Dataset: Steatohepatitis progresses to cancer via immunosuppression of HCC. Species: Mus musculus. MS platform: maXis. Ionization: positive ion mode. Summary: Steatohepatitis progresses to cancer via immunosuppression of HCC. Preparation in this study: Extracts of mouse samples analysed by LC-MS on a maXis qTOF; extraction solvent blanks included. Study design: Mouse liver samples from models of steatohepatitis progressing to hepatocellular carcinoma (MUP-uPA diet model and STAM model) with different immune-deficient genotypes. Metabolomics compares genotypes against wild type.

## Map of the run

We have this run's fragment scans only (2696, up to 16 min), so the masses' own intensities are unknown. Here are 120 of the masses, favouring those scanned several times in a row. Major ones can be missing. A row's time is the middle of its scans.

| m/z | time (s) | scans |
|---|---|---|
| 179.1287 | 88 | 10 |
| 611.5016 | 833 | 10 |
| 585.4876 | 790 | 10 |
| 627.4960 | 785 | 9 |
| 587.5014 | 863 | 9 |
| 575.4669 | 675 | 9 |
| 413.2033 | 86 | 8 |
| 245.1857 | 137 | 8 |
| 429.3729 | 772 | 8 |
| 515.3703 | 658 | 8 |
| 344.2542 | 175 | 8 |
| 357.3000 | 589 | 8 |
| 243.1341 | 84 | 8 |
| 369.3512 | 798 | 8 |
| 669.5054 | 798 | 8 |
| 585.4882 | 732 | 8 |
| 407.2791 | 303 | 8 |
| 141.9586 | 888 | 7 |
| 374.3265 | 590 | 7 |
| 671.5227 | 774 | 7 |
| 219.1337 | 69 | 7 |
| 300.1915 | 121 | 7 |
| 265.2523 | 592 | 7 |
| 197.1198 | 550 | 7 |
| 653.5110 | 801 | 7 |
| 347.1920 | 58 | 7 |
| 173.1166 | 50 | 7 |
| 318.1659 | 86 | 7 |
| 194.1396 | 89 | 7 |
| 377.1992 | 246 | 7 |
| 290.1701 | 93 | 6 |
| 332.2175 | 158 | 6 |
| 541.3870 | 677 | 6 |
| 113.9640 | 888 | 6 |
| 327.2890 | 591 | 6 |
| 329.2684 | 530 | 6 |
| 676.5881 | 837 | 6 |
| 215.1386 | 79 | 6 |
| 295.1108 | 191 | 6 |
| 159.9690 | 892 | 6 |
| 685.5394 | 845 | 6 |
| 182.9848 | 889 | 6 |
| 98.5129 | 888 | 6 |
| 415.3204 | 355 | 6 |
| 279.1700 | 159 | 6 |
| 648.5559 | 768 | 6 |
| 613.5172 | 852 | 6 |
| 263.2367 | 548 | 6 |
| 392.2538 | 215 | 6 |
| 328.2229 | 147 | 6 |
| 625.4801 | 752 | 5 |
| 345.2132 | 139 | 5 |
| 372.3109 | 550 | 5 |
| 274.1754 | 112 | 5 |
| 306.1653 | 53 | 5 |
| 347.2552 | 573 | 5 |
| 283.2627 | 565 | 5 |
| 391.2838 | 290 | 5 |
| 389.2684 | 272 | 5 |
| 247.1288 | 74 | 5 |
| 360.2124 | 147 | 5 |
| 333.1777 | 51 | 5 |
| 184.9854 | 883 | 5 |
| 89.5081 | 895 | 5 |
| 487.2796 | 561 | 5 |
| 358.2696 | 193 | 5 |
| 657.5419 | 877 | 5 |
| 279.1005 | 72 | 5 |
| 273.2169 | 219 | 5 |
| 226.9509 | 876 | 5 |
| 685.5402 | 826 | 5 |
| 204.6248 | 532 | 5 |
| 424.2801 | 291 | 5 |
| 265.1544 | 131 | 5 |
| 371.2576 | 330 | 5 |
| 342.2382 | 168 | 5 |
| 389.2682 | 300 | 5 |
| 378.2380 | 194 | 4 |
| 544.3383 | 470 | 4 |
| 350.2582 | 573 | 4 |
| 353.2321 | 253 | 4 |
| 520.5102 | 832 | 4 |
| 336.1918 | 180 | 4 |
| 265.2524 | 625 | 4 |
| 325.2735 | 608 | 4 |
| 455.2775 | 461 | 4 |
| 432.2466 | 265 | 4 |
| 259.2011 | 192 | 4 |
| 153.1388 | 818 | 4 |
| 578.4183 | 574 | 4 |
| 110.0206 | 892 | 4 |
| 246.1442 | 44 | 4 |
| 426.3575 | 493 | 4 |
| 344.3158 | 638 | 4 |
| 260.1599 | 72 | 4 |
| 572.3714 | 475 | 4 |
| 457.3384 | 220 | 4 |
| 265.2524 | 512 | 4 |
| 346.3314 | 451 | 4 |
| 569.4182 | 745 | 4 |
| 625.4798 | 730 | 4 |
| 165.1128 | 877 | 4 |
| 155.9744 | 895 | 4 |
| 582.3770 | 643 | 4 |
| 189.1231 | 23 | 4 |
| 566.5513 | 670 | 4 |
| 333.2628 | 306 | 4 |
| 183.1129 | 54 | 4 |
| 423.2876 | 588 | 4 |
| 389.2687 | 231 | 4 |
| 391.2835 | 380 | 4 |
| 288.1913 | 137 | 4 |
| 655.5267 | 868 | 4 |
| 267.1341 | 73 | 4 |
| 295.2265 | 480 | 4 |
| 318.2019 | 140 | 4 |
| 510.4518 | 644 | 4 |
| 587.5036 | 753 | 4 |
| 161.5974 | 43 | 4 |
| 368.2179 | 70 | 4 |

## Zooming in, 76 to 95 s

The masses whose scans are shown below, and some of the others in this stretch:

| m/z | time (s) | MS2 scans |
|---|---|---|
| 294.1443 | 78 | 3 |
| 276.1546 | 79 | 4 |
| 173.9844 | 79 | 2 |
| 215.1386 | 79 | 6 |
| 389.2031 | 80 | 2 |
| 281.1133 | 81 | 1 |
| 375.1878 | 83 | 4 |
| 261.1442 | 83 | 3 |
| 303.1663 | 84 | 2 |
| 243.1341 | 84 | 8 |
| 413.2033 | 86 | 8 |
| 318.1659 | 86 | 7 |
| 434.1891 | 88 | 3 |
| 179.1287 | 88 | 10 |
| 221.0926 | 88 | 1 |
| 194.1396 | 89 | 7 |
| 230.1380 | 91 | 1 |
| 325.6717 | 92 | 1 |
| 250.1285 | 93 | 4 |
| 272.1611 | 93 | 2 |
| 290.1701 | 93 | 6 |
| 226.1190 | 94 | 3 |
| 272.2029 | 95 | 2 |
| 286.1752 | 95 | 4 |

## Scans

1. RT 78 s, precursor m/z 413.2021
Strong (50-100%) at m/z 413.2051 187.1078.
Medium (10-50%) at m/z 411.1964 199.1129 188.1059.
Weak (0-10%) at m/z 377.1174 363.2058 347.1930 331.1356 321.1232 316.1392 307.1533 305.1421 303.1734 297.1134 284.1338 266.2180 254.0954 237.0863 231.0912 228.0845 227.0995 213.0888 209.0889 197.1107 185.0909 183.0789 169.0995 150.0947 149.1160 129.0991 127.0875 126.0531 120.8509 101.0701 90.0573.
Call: Ion C18H29N4O7+, likely [M+H]+ of C18H28N4O7; structure open. This scan alone may not settle the call. Estimated probability 0.92.
Peak assignments: 101.0701: C4H9N2O+; 127.0875: C6H11N2O+; 187.1078: C8H15N2O3+; 188.1059: C10H12N4+•; 199.1129: C14H15O+; 209.0889: C5H13N4O5+; 227.0995: C5H15N4O6+; 237.0863: C11H13N2O4+; 316.1392: C14H22NO7+ (loss of C4H7N3); 347.1930: C14H27N4O6+ (loss of C4H2O); 413.2051: C18H29N4O7+ precursor
Candidates for C18H28N4O7 [M+H]+, with the chance of each: 18% CC(NC(=O)C1CCCN1C(=O)C(CCC(=O)O)NC(=O)C1CCCN1)C(=O)O (in silico); 82% something else

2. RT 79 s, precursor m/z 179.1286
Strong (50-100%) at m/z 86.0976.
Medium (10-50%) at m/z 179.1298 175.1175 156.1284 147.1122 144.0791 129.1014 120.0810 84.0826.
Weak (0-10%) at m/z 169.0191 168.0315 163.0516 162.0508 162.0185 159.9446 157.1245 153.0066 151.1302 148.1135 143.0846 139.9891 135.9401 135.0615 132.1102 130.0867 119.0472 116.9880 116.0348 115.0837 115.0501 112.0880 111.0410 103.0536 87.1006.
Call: Fragments with one fitting formula: 120.0810 C8H10N+.

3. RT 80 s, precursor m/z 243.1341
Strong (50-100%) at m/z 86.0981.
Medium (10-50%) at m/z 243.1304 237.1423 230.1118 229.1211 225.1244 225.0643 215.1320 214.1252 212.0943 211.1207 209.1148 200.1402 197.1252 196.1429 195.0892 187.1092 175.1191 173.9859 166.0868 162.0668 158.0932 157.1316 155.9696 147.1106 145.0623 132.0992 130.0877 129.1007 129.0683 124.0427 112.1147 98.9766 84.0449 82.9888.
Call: The ion is C11H19N2O4+.

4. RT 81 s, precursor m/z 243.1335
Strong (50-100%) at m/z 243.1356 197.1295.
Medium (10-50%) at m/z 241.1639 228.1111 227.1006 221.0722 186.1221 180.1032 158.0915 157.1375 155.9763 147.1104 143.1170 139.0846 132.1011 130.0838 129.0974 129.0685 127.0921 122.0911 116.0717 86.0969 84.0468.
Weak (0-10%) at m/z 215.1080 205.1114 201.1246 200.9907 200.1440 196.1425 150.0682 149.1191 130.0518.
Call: Ion C11H19N2O4+, likely [M+H]+ of C11H18N2O4; structure open.

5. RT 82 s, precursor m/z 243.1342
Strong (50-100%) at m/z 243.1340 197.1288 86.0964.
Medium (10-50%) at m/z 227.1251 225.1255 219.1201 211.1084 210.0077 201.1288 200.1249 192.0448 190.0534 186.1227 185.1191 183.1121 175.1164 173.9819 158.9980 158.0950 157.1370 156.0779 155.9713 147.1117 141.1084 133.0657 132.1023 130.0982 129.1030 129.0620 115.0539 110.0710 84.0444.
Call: Ion C11H19N2O4+, likely [M+H]+ of C11H18N2O4; structure open.

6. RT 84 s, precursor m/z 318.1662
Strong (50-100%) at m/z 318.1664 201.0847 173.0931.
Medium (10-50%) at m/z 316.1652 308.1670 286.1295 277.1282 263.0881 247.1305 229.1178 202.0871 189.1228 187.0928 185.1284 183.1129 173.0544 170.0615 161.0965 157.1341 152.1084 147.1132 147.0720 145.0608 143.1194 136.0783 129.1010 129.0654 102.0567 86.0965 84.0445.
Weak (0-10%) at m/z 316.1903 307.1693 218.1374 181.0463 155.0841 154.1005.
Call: The ion is C13H24N3O6+. This scan alone may not settle the call.

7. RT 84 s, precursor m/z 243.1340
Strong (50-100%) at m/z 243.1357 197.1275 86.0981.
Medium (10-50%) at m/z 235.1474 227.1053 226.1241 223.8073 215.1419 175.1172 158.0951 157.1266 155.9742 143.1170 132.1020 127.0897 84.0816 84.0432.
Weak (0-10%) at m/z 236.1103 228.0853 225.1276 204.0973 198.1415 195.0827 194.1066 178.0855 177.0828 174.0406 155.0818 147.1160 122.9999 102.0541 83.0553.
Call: Fragments with one fitting formula: 155.0818 C7H11N2O2+, 132.1020 C6H14NO2+, 84.0816 C5H10N+.

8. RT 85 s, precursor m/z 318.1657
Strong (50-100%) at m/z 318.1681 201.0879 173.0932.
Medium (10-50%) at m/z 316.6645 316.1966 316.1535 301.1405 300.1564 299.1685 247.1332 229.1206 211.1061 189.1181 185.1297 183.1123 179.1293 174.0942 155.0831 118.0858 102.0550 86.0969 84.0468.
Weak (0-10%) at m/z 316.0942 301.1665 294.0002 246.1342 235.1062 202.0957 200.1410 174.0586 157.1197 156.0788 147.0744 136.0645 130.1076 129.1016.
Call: Best ion formula, uncertain: C13H24N3O6+. Estimated probability 0.80.
Peak assignments: 86.0969: C5H12N+; 102.0550: C4H8NO2+; 118.0858: C5H12NO2+; 129.1016: C6H13N2O+; 173.0932: C7H13N2O3+; 183.1123: C9H15N2O2+; 201.0879: C8H13N2O4+; 229.1206: C13H15N3O+•; 246.1342: C11H20NO5+ (loss of C2H4N2O); 300.1564: C13H22N3O5+ (loss of H2O); 301.1405: C13H21N2O6+ (loss of NH3); 318.1681: C13H24N3O6+ precursor
Candidates for C13H23N3O6 [M+H]+, with the chance of each: 10% Ala-Glu-Val, CC(N)C(=O)NC(CCC(=O)O)C(=O)NC(C(=O)O)C(C)C; 5% Glu-Ala-Val, CC(NC(=O)C(N)CCC(=O)O)C(=O)NC(C(=O)O)C(C)C; 4% CNCC(=O)NC(CCC(=O)O)C(=O)NC(C(=O)O)C(C)C (in silico); 81% something else

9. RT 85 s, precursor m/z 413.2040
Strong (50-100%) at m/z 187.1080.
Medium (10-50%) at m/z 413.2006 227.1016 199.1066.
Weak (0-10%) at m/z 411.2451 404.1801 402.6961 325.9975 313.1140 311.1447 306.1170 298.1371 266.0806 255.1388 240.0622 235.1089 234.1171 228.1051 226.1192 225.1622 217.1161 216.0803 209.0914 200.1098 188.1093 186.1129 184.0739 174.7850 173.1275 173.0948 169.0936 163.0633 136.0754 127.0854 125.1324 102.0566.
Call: Best ion formula, uncertain: C18H29N4O7+. This scan alone may not settle the call. Estimated probability 0.58.
Peak assignments: 136.0754: C8H10NO+; 187.1080: C8H15N2O3+; 209.0914: C10H13N2O3+; 226.1192: C10H16N3O3+; 235.1089: C12H15N2O3+; 413.2006: C18H29N4O7+ precursor

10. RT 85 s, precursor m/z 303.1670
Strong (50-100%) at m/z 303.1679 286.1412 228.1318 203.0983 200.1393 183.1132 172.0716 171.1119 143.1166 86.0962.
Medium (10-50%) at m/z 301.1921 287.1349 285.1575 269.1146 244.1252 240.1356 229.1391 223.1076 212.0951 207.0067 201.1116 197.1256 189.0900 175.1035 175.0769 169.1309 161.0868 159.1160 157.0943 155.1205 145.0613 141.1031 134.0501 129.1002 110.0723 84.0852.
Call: Ranked ion formulas (unconfirmed): C12H23N4O5+ 0.47. Losses from the precursor: NH3 to 286.1412, H2O to 285.1575. Fragments with one fitting formula: 172.0716 C6H10N3O3+, 145.0613 C5H9N2O3+, 141.1031 C7H13N2O+, 86.0962 C5H12N+.

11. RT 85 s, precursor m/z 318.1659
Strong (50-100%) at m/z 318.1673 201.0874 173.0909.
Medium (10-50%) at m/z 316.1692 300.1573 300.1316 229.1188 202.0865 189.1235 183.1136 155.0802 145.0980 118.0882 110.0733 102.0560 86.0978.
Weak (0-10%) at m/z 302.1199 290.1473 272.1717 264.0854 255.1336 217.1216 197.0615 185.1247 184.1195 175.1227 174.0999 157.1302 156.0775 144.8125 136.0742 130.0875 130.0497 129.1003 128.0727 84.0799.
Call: Ion C13H24N3O6+, likely [M+H]+ of C13H23N3O6; structure open. This scan alone may not settle the call. Estimated probability 0.93.
Peak assignments: 102.0560: C4H8NO2+; 130.0497: C5H8NO3+; 145.0980: C6H13N2O2+; 156.0775: C6H10N3O2+; 175.1227: C11H15N2+; 183.1136: C9H15N2O2+; 189.1235: C8H17N2O3+; 201.0874: C8H13N2O4+; 202.0865: C12H12NO2+; 229.1188: C10H17N2O4+ (loss of C3H7NO2); 255.1336: C12H19N2O4+ (loss of CH5NO2); 300.1316: C13H20N2O6+•; 318.1673: C13H24N3O6+ precursor

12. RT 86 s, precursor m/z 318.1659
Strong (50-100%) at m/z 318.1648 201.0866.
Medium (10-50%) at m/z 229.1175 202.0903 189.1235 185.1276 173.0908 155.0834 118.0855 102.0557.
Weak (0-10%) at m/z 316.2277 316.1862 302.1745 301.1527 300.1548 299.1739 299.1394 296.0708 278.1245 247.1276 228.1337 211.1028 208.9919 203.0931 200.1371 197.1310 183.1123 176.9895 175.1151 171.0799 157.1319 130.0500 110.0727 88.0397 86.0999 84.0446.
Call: Ion C13H24N3O6+, likely [M+H]+ of C13H23N3O6; structure open. This scan alone may not settle the call. Estimated probability 0.93.
Peak assignments: 88.0397: C3H6NO2+; 102.0557: C4H8NO2+; 118.0855: C5H12NO2+; 130.0500: C5H8NO3+; 183.1123: C9H15N2O2+; 189.1235: C8H17N2O3+; 201.0866: C8H13N2O4+; 228.1337: C10H18N3O3+ (loss of C3H6O3); 229.1175: C10H17N2O4+ (loss of C3H7NO2); 300.1548: C13H22N3O5+ (loss of H2O); 318.1648: C13H24N3O6+ precursor

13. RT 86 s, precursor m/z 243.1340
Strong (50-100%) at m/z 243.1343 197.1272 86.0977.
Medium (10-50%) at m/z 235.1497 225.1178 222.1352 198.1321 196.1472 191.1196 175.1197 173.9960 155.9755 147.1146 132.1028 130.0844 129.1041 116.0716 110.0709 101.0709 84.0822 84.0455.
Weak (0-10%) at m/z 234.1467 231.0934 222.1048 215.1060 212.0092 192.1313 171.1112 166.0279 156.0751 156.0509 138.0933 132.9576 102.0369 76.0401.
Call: Ion C11H19N2O4+, likely [M+H]+ of C11H18N2O4; structure open.

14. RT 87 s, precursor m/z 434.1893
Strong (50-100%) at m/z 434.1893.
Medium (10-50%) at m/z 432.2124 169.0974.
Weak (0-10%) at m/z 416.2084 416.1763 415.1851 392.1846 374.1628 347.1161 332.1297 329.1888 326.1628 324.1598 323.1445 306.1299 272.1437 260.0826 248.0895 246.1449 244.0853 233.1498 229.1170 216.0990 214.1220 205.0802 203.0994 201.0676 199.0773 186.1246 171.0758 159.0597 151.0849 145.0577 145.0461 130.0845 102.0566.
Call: Ion C17H32N5O4S2+, likely [M+H]+ of C17H31N5O4S2; structure open. This scan alone may not settle the call. Estimated probability 0.73.
Peak assignments: 159.0597: C6H11N2OS+; 169.0974: C8H13N2O2+; 171.0758: C7H11N2O3+; 186.1246: C8H16N3O2+; 199.0773: C8H13N3OS+•; 201.0676: C6H11N5OS+•; 205.0802: C11H13N2S+; 214.1220: C14H16NO+; 216.0990: C8H14N3O4+; 229.1170: C8H15N5O3+•; 233.1498: C10H21N2O4+; 246.1449: C10H20N3O4+; 248.0895: C9H18N3OS2+; 272.1437: C12H22N3O2S+; 306.1299: C12H24N3O2S2+; 329.1888: C16H29N2O3S+; 434.1893: C17H32N5O4S2+ precursor

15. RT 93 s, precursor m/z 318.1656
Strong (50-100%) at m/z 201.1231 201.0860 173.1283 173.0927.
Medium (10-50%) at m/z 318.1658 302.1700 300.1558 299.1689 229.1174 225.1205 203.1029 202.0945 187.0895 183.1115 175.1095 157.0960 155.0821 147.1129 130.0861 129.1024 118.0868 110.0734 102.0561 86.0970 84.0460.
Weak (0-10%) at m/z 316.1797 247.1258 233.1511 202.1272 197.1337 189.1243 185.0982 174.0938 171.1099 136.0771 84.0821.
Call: Ion C13H24N3O6+, likely [M+H]+ of C13H23N3O6; structure open. Estimated probability 0.96.
Peak assignments: 86.0970: C5H12N+; 118.0868: C5H12NO2+; 129.1024: C6H13N2O+; 130.0861: C6H12NO2+; 147.1129: C6H15N2O2+; 155.0821: C7H11N2O2+; 173.0927: C7H13N2O3+; 173.1283: C8H17N2O2+; 189.1243: C8H17N2O3+; 201.1231: C9H17N2O3+; 203.1029: C8H15N2O4+; 300.1558: C13H22N3O5+ (loss of H2O); 318.1658: C13H24N3O6+ precursor

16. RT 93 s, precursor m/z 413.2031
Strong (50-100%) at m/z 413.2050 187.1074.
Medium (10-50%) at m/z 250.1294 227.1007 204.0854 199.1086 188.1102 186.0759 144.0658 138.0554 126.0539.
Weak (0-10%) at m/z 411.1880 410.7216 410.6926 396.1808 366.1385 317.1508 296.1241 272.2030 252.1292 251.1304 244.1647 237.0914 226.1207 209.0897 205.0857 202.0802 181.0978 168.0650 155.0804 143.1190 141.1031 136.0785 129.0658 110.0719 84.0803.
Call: Ion C18H29N4O7+, likely [M+H]+ of C18H28N4O7; structure open. Estimated probability 0.96.
Peak assignments: 126.0539: C4H6N4O+•; 138.0554: C7H8NO2+; 141.1031: C7H13N2O+; 144.0658: C6H10NO3+; 168.0650: C8H10NO3+; 181.0978: C9H13N2O2+; 186.0759: C8H12NO4+; 187.1074: C8H15N2O3+; 199.1086: C9H15N2O3+; 205.0857: C12H13O3+; 250.1294: C10H20NO6+; 413.2050: C18H29N4O7+ precursor
Candidates for C18H28N4O7 [M+H]+, with the chance of each: 16% CC(NC(=O)C1CCCN1C(=O)C(CCC(=O)O)NC(=O)C1CCCN1)C(=O)O (in silico); 84% something else

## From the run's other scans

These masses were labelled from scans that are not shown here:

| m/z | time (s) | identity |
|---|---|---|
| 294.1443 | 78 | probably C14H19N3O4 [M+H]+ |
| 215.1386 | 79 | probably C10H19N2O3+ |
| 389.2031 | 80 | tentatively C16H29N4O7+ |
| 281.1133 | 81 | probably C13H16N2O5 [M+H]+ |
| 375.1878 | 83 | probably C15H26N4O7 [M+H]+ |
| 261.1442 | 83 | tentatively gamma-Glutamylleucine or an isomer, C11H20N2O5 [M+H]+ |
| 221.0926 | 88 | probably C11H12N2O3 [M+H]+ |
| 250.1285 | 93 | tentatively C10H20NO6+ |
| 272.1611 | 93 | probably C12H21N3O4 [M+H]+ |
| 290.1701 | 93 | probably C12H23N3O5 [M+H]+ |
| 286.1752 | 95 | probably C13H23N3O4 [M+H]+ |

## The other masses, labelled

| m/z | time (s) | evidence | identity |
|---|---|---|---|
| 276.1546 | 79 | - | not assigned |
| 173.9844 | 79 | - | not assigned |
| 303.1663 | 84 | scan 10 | not assigned |
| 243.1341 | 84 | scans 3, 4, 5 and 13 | probably C11H18N2O4 [M+H]+ |
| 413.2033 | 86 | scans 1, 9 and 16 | probably C18H28N4O7 [M+H]+ |
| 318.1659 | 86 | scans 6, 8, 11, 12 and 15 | probably C13H23N3O6 [M+H]+ |
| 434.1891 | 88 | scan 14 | probably C17H31N5O4S2 [M+H]+ |
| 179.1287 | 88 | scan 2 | not assigned |
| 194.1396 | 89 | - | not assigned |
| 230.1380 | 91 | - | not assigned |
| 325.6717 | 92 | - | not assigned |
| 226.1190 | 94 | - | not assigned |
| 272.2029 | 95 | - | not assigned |